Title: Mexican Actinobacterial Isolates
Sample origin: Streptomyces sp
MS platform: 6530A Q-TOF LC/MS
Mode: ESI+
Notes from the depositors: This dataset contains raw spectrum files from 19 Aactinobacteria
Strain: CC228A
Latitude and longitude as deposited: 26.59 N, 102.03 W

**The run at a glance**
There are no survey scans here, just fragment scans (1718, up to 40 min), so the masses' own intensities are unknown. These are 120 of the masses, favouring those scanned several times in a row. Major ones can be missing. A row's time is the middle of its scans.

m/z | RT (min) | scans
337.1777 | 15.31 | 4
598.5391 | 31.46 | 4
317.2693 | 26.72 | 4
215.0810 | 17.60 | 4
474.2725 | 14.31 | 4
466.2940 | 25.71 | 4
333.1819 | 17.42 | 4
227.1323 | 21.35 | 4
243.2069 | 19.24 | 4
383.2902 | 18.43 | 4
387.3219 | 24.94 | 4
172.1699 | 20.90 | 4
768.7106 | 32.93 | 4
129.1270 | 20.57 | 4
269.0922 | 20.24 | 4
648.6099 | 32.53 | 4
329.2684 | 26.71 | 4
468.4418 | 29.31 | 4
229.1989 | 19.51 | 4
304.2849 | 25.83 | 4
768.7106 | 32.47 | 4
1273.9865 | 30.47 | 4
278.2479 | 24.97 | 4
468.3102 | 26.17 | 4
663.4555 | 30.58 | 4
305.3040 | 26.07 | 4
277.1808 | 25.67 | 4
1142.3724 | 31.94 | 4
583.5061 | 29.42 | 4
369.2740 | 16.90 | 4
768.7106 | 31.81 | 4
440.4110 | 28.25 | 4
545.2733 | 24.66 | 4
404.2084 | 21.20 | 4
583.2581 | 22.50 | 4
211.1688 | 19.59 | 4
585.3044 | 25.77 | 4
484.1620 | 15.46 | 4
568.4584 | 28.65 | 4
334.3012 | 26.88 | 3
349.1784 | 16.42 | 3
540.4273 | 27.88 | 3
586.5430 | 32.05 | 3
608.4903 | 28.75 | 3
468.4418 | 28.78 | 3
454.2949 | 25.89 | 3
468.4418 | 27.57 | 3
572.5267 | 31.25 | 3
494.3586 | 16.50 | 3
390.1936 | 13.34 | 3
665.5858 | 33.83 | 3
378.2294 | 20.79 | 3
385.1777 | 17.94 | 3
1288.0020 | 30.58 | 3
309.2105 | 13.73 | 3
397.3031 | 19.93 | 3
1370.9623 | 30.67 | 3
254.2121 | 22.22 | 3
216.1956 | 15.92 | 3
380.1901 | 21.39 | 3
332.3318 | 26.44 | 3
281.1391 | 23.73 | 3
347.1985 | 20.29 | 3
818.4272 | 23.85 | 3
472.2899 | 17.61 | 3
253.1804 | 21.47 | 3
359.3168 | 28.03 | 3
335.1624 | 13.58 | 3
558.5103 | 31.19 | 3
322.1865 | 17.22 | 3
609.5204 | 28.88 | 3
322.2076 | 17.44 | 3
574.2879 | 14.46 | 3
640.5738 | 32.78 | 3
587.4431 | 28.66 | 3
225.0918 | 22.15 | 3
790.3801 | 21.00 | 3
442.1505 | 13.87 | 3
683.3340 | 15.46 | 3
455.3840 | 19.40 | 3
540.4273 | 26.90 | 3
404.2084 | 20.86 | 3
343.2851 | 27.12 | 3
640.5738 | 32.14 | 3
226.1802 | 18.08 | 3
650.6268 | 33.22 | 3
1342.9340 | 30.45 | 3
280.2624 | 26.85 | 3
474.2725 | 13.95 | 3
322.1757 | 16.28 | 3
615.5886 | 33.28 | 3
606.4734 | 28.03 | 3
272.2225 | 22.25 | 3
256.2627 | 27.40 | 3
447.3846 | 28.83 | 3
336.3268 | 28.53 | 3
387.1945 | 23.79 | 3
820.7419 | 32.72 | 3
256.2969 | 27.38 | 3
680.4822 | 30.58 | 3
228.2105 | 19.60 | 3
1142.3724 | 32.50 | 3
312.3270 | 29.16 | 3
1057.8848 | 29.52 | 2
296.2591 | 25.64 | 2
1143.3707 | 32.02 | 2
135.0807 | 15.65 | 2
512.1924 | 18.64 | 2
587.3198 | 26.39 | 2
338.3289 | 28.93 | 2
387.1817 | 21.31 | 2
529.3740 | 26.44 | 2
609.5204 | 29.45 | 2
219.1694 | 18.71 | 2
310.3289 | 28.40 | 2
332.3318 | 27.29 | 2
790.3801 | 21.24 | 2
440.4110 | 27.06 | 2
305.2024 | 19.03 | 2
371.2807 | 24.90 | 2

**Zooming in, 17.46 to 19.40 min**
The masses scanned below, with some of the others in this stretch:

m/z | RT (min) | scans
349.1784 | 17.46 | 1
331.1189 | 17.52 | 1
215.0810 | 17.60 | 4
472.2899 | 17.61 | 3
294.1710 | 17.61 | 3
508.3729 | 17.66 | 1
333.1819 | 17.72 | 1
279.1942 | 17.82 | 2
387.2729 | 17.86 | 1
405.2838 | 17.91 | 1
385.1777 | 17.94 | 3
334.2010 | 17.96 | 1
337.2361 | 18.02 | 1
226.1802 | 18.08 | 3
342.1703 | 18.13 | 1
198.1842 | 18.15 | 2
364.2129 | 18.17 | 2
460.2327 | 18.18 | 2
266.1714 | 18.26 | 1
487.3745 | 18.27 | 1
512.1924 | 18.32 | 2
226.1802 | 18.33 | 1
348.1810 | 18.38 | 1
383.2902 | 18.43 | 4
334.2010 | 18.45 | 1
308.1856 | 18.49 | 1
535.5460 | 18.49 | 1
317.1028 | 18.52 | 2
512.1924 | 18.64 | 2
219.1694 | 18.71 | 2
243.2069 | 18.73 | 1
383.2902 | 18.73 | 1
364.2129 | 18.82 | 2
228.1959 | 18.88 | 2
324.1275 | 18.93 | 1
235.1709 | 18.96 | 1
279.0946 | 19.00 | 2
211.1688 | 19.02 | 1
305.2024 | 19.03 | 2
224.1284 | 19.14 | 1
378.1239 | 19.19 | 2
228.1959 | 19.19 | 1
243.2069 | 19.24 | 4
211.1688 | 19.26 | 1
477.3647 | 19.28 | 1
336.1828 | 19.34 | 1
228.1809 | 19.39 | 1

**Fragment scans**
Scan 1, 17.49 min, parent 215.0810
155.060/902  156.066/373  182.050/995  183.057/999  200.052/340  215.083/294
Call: C12H11N2O2+; most likely C12H10N2O2 as [M+H]+. No structure assigned. A better scan would help confirm this.
Annotated peaks:
  215.083 precursor
  183.057 C11H7N2O+
  155.060 C10H7N2+

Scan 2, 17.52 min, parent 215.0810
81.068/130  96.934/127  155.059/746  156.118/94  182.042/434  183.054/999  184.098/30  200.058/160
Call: C12H11N2O2+; most likely C12H10N2O2 as [M+H]+. No structure assigned.
Annotated peaks:
  183.054 C11H7N2O+
  155.059 C10H7N2+

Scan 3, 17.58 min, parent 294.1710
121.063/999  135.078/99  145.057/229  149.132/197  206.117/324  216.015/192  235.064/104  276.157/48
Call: Ranked ion formulas (unconfirmed): C16H24NO4+, score 0.84. If right, neutral C16H23NO4, [M+H]+. Assuming C16H24NO4+: peaks explained: 276.157 C16H22NO3+, 206.117 C12H16NO2+, 149.132 C11H17+, 121.063 C8H9O+.

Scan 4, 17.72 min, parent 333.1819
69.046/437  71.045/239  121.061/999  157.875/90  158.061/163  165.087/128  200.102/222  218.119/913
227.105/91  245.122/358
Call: Fragments with one fitting formula: 69.046 C3H5N2+. Ranked ion formulas (unconfirmed): C18H25N2O4+, score 0.38.

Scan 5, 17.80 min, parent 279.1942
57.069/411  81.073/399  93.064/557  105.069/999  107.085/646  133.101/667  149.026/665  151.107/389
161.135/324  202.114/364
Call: Fragments with one fitting formula: 57.069 C4H9+.

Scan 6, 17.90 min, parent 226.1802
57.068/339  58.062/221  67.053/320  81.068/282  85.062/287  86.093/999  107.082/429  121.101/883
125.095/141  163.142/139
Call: Composition C13H24NO2+; not identified further. A better scan would help confirm this. Much of the strong signal is not assigned to this ion.

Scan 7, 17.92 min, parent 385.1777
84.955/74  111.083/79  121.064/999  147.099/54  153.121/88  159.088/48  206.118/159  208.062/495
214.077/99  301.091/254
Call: C21H25N2O5+; most likely C21H24N2O5 as [M+H]+. No structure assigned.
Annotated peaks:
  208.062 C10H10NO4+
  206.118 C12H16NO2+
  121.064 C8H9O+

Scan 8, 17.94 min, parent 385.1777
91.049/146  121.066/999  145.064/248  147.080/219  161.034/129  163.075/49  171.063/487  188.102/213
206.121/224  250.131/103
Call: Tentative composition C21H25N2O5+. A better scan would help confirm this.
Annotated peaks:
  163.075 C10H11O2+
  161.034 C8H5N2O2+
  147.080 C10H11O+
  145.064 C10H9O+
  121.066 C8H9O+
  91.049 C2H7N2O2+

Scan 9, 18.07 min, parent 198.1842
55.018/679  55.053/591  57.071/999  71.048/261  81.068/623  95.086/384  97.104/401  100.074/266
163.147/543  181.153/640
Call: Composition C12H24NO+; not identified further.
Annotated peaks:
  163.147 C12H19+
  100.074 C5H10NO+
  95.086 C7H11+
  81.068 C6H9+
  71.048 C4H7O+
  57.071 C4H9+
  55.053 C4H7+
  55.018 C3H3O+

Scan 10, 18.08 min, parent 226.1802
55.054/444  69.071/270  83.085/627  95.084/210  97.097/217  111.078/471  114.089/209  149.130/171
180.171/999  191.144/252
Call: Composition C13H24NO2+; not identified further.

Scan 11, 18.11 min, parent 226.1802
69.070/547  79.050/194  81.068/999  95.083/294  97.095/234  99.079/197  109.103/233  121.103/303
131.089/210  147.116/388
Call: Composition C13H24NO2+; not identified further. Much of the strong signal is not assigned to this ion.

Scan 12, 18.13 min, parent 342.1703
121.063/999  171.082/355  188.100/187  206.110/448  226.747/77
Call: Tentative composition C20H24NO4+. Much of the strong signal is not assigned to this ion.

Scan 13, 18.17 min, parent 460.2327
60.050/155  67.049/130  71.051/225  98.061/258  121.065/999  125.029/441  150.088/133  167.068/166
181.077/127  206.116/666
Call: No confident match or formula.

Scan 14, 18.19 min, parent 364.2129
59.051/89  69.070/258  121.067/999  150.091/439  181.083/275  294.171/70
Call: Tentative composition C20H30NO5+. Much of the strong signal is not assigned to this ion.

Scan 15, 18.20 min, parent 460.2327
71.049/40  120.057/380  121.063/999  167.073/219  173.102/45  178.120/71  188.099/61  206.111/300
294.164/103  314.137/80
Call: Not annotated.

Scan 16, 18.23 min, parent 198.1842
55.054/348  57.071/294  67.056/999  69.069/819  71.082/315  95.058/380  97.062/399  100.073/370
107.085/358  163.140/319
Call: Composition C12H24NO+; not identified further.
Annotated peaks:
  107.085 C8H11+
  69.069 C5H9+
  67.056 C5H7+
  57.071 C4H9+
  55.054 C4H7+

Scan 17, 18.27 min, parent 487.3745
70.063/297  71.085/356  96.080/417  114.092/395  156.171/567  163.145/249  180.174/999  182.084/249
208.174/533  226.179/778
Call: Fragments with one fitting formula: 71.085 C5H11+, 70.063 C4H8N+. Possible markers: 70.063 (proline immonium).

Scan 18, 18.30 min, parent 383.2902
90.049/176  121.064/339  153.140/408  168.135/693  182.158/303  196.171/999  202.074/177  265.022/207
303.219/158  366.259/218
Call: Tentative composition C21H39N2O4+.
Annotated peaks:
  196.171 C12H22NO+
  153.140 C9H17N2+
  121.064 C8H9O+

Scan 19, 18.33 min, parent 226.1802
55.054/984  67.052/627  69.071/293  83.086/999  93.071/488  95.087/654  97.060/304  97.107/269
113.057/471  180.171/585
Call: Tentative composition C13H24NO2+.
Annotated peaks:
  95.087 C7H11+
  93.071 C7H9+
  83.086 C6H11+
  69.071 C5H9+
  55.054 C4H7+

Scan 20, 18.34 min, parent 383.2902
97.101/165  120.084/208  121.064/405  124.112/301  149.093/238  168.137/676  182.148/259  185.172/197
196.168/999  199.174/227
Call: Tentative composition C21H39N2O4+. A better scan would help confirm this.
Annotated peaks:
  196.168 C12H22NO+
  168.137 C10H18NO+
  149.093 C5H13N2O3+
  124.112 C8H14N+
  121.064 C8H9O+
  97.101 C7H13+

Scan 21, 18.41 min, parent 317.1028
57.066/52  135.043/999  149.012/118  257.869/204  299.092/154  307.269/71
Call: Tentative composition C17H17O6+.
Annotated peaks:
  299.092 C17H15O5+
  135.043 C8H7O2+

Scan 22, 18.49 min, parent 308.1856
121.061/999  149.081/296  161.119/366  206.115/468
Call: Tentative composition C17H26NO4+.
Annotated peaks:
  206.115 C12H16NO2+
  161.119 C8H17O3+
  149.081 C6H13O4+

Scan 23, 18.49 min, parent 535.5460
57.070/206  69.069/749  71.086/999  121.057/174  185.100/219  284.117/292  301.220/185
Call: Ranked ion formulas (unconfirmed): C36H71O2+, score 0.83. Assuming C36H71O2+: fragment formulas: 71.086 C5H11+, 69.069 C5H9+, 57.070 C4H9+.

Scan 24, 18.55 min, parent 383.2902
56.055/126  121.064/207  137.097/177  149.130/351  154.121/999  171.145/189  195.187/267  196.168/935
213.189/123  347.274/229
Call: Tentative composition C21H39N2O4+. A better scan would help confirm this.
Annotated peaks:
  196.168 C12H22NO+
  195.187 C12H23N2+
  154.121 C9H16NO+
  149.130 C6H17N2O2+
  137.097 C9H13O+
  121.064 C8H9O+
Chance of each structure for C21H38N2O4 [M+H]+:
  NCC1(CC(=O)OCCCOC(=O)CC2(CN)CCCCC2)CCCCC1, p=12%
  other, p=88%

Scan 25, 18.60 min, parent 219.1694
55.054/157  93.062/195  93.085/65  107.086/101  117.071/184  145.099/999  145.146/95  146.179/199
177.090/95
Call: Fragments with one fitting formula: 145.146 C6H17N4+, 55.054 C4H7+. Ranked ion formulas (unconfirmed): C10H23N2O3+, score 0.10.

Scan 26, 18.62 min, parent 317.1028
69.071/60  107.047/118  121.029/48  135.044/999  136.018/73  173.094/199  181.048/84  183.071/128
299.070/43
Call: C17H17O6+; most likely C17H16O6 as [M+H]+. No structure assigned.
Annotated peaks:
  181.048 C9H9O4+
  135.044 C8H7O2+
  121.029 C7H5O2+
  69.071 C5H9+
Chance of each structure for C17H16O6 [M+H]+:
  COc1cccc(C(=O)Oc2c(OC)cc(C=O)cc2OC)c1, p=28%
  (4-formyl-2,6-dimethoxyphenyl) 4-methoxybenzoate, COc1ccc(C(=O)Oc2c(OC)cc(C=O)cc2OC)cc1, p=6%
  other, p=66%

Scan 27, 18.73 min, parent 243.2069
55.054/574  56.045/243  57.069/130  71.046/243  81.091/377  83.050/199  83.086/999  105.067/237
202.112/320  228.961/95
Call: Fragments with one fitting formula: 83.086 C6H11+, 57.069 C4H9+, 55.054 C4H7+.

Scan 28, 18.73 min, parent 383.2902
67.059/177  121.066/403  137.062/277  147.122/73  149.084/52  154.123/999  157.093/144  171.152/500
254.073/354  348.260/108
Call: Tentative composition C21H39N2O4+. Much of the strong signal is not assigned to this ion.

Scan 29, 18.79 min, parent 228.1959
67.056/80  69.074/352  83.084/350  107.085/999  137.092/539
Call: Composition C13H26NO2+; not identified further.
Annotated peaks:
  107.085 C8H11+
  83.084 C6H11+
  67.056 C5H7+

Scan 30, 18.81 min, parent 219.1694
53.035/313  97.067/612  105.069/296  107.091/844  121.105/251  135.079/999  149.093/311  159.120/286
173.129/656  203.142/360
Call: Losses from the precursor: C2H6O to 173.129.

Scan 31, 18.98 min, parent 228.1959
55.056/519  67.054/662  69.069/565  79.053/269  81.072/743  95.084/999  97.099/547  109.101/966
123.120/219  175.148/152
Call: Composition C13H26NO2+; not identified further.
Annotated peaks:
  175.148 C13H19+
  109.101 C8H13+
  95.084 C7H11+
  81.072 C6H9+
  79.053 C6H7+
  69.069 C5H9+
  67.054 C5H7+

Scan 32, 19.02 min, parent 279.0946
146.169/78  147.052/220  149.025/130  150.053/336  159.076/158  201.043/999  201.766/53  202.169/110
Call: Losses from the precursor: C5H7NO3 to 150.053, C5H8O4 to 147.052. Ranked ion formulas (unconfirmed): C13H15N2O5+, score 0.10.

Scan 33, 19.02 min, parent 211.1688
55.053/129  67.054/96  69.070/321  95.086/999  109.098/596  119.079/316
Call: C13H23O2+; most likely C13H22O2 as [M+H]+. No structure assigned. A better scan would help confirm this.
Annotated peaks:
  95.086 C7H11+
  69.070 C5H9+
  67.054 C5H7+
  55.053 C4H7+

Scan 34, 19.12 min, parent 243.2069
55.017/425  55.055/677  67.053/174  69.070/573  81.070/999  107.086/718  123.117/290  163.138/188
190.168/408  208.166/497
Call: Ranked ion formulas (unconfirmed): C13H27N2O2+, score 0.58. If right, neutral C13H26N2O2, [M+H]+. Assuming C13H27N2O2+: peaks explained: 123.117 C9H15+, 107.086 C8H11+, 81.070 C6H9+, 69.070 C5H9+, 67.053 C5H7+, 55.055 C4H7+, 55.017 C3H3O+.

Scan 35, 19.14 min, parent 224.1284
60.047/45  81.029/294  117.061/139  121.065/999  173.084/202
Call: Tentative composition C12H18NO3+.
Annotated peaks:
  121.065 C8H9O+

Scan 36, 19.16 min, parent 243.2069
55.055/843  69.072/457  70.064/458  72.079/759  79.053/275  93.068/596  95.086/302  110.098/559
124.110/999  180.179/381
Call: Fragments with one fitting formula: 110.098 C7H12N+, 95.086 C7H11+, 72.079 C4H10N+, 70.064 C4H8N+, 69.072 C5H9+, 55.055 C4H7+. Possible markers: 70.064 (proline immonium).

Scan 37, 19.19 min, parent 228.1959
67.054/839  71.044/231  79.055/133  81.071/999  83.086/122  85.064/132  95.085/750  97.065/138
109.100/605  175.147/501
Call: Composition C13H26NO2+; not identified further.
Annotated peaks:
  175.147 C13H19+
  109.100 C8H13+
  97.065 C6H9O+
  95.085 C7H11+
  85.064 C5H9O+
  83.086 C6H11+
  81.071 C6H9+
  79.055 C6H7+
  67.054 C5H7+

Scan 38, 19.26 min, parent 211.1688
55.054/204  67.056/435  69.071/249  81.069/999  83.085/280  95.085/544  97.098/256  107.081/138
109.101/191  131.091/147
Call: Composition C13H23O2+; not identified further.
Annotated peaks:
  109.101 C8H13+
  95.085 C7H11+
  83.085 C6H11+
  81.069 C6H9+
  69.071 C5H9+
  67.056 C5H7+
  55.054 C4H7+

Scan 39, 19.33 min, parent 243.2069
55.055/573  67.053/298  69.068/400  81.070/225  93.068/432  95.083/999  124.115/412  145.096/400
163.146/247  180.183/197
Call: Fragments with one fitting formula: 145.096 C6H13N2O2+, 69.068 C5H9+, 55.055 C4H7+.

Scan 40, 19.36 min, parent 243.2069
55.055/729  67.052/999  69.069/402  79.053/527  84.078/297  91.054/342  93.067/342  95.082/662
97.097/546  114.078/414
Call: Fragments with one fitting formula: 69.069 C5H9+, 55.055 C4H7+.

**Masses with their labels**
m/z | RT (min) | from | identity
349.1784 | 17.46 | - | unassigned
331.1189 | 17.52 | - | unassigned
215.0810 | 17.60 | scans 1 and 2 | probably C12H10N2O2 [M+H]+
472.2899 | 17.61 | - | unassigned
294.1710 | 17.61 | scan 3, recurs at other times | unassigned (perhaps background, or a peak's tail)
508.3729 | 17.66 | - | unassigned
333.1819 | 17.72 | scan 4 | unassigned
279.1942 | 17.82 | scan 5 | unassigned
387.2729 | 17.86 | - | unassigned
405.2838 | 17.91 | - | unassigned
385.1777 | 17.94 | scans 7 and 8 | probably C21H24N2O5 [M+H]+
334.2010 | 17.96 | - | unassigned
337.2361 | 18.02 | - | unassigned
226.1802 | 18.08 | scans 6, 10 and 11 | probably C13H24NO2+ (the spectrum may be mixed)
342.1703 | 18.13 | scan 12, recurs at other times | tentatively C20H24NO4+ (the spectrum may be mixed) (perhaps background, or a peak's tail)
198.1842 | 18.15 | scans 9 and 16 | C12H24NO+
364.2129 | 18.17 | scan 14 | tentatively C20H30NO5+ (the spectrum may be mixed)
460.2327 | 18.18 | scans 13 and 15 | unassigned
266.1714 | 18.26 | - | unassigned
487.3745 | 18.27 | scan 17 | unassigned
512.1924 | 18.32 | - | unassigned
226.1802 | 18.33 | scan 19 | tentatively C13H24NO2+
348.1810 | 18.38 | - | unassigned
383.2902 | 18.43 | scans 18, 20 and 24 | tentatively C21H39N2O4+
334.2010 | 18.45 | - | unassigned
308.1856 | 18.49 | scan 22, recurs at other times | tentatively C17H26NO4+ (perhaps background, or a peak's tail)
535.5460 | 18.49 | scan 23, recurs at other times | unassigned (perhaps background, or a peak's tail)
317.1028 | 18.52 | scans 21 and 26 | probably C17H16O6 [M+H]+
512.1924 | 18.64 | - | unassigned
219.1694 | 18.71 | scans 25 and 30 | unassigned
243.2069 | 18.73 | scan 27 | unassigned
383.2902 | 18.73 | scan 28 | tentatively C21H39N2O4+ (the spectrum may be mixed)
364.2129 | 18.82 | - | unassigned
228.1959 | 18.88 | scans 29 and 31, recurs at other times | C13H26NO2+ (perhaps background, or a peak's tail)
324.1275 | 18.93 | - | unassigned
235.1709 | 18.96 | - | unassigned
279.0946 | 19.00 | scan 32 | unassigned
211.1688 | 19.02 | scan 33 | probably C13H22O2 [M+H]+
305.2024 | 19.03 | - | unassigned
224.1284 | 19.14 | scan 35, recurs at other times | tentatively C12H18NO3+ (perhaps background, or a peak's tail)
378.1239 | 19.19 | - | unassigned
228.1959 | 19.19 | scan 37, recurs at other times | C13H26NO2+ (perhaps background, or a peak's tail)
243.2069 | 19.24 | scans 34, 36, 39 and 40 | unassigned
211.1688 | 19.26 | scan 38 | C13H23O2+
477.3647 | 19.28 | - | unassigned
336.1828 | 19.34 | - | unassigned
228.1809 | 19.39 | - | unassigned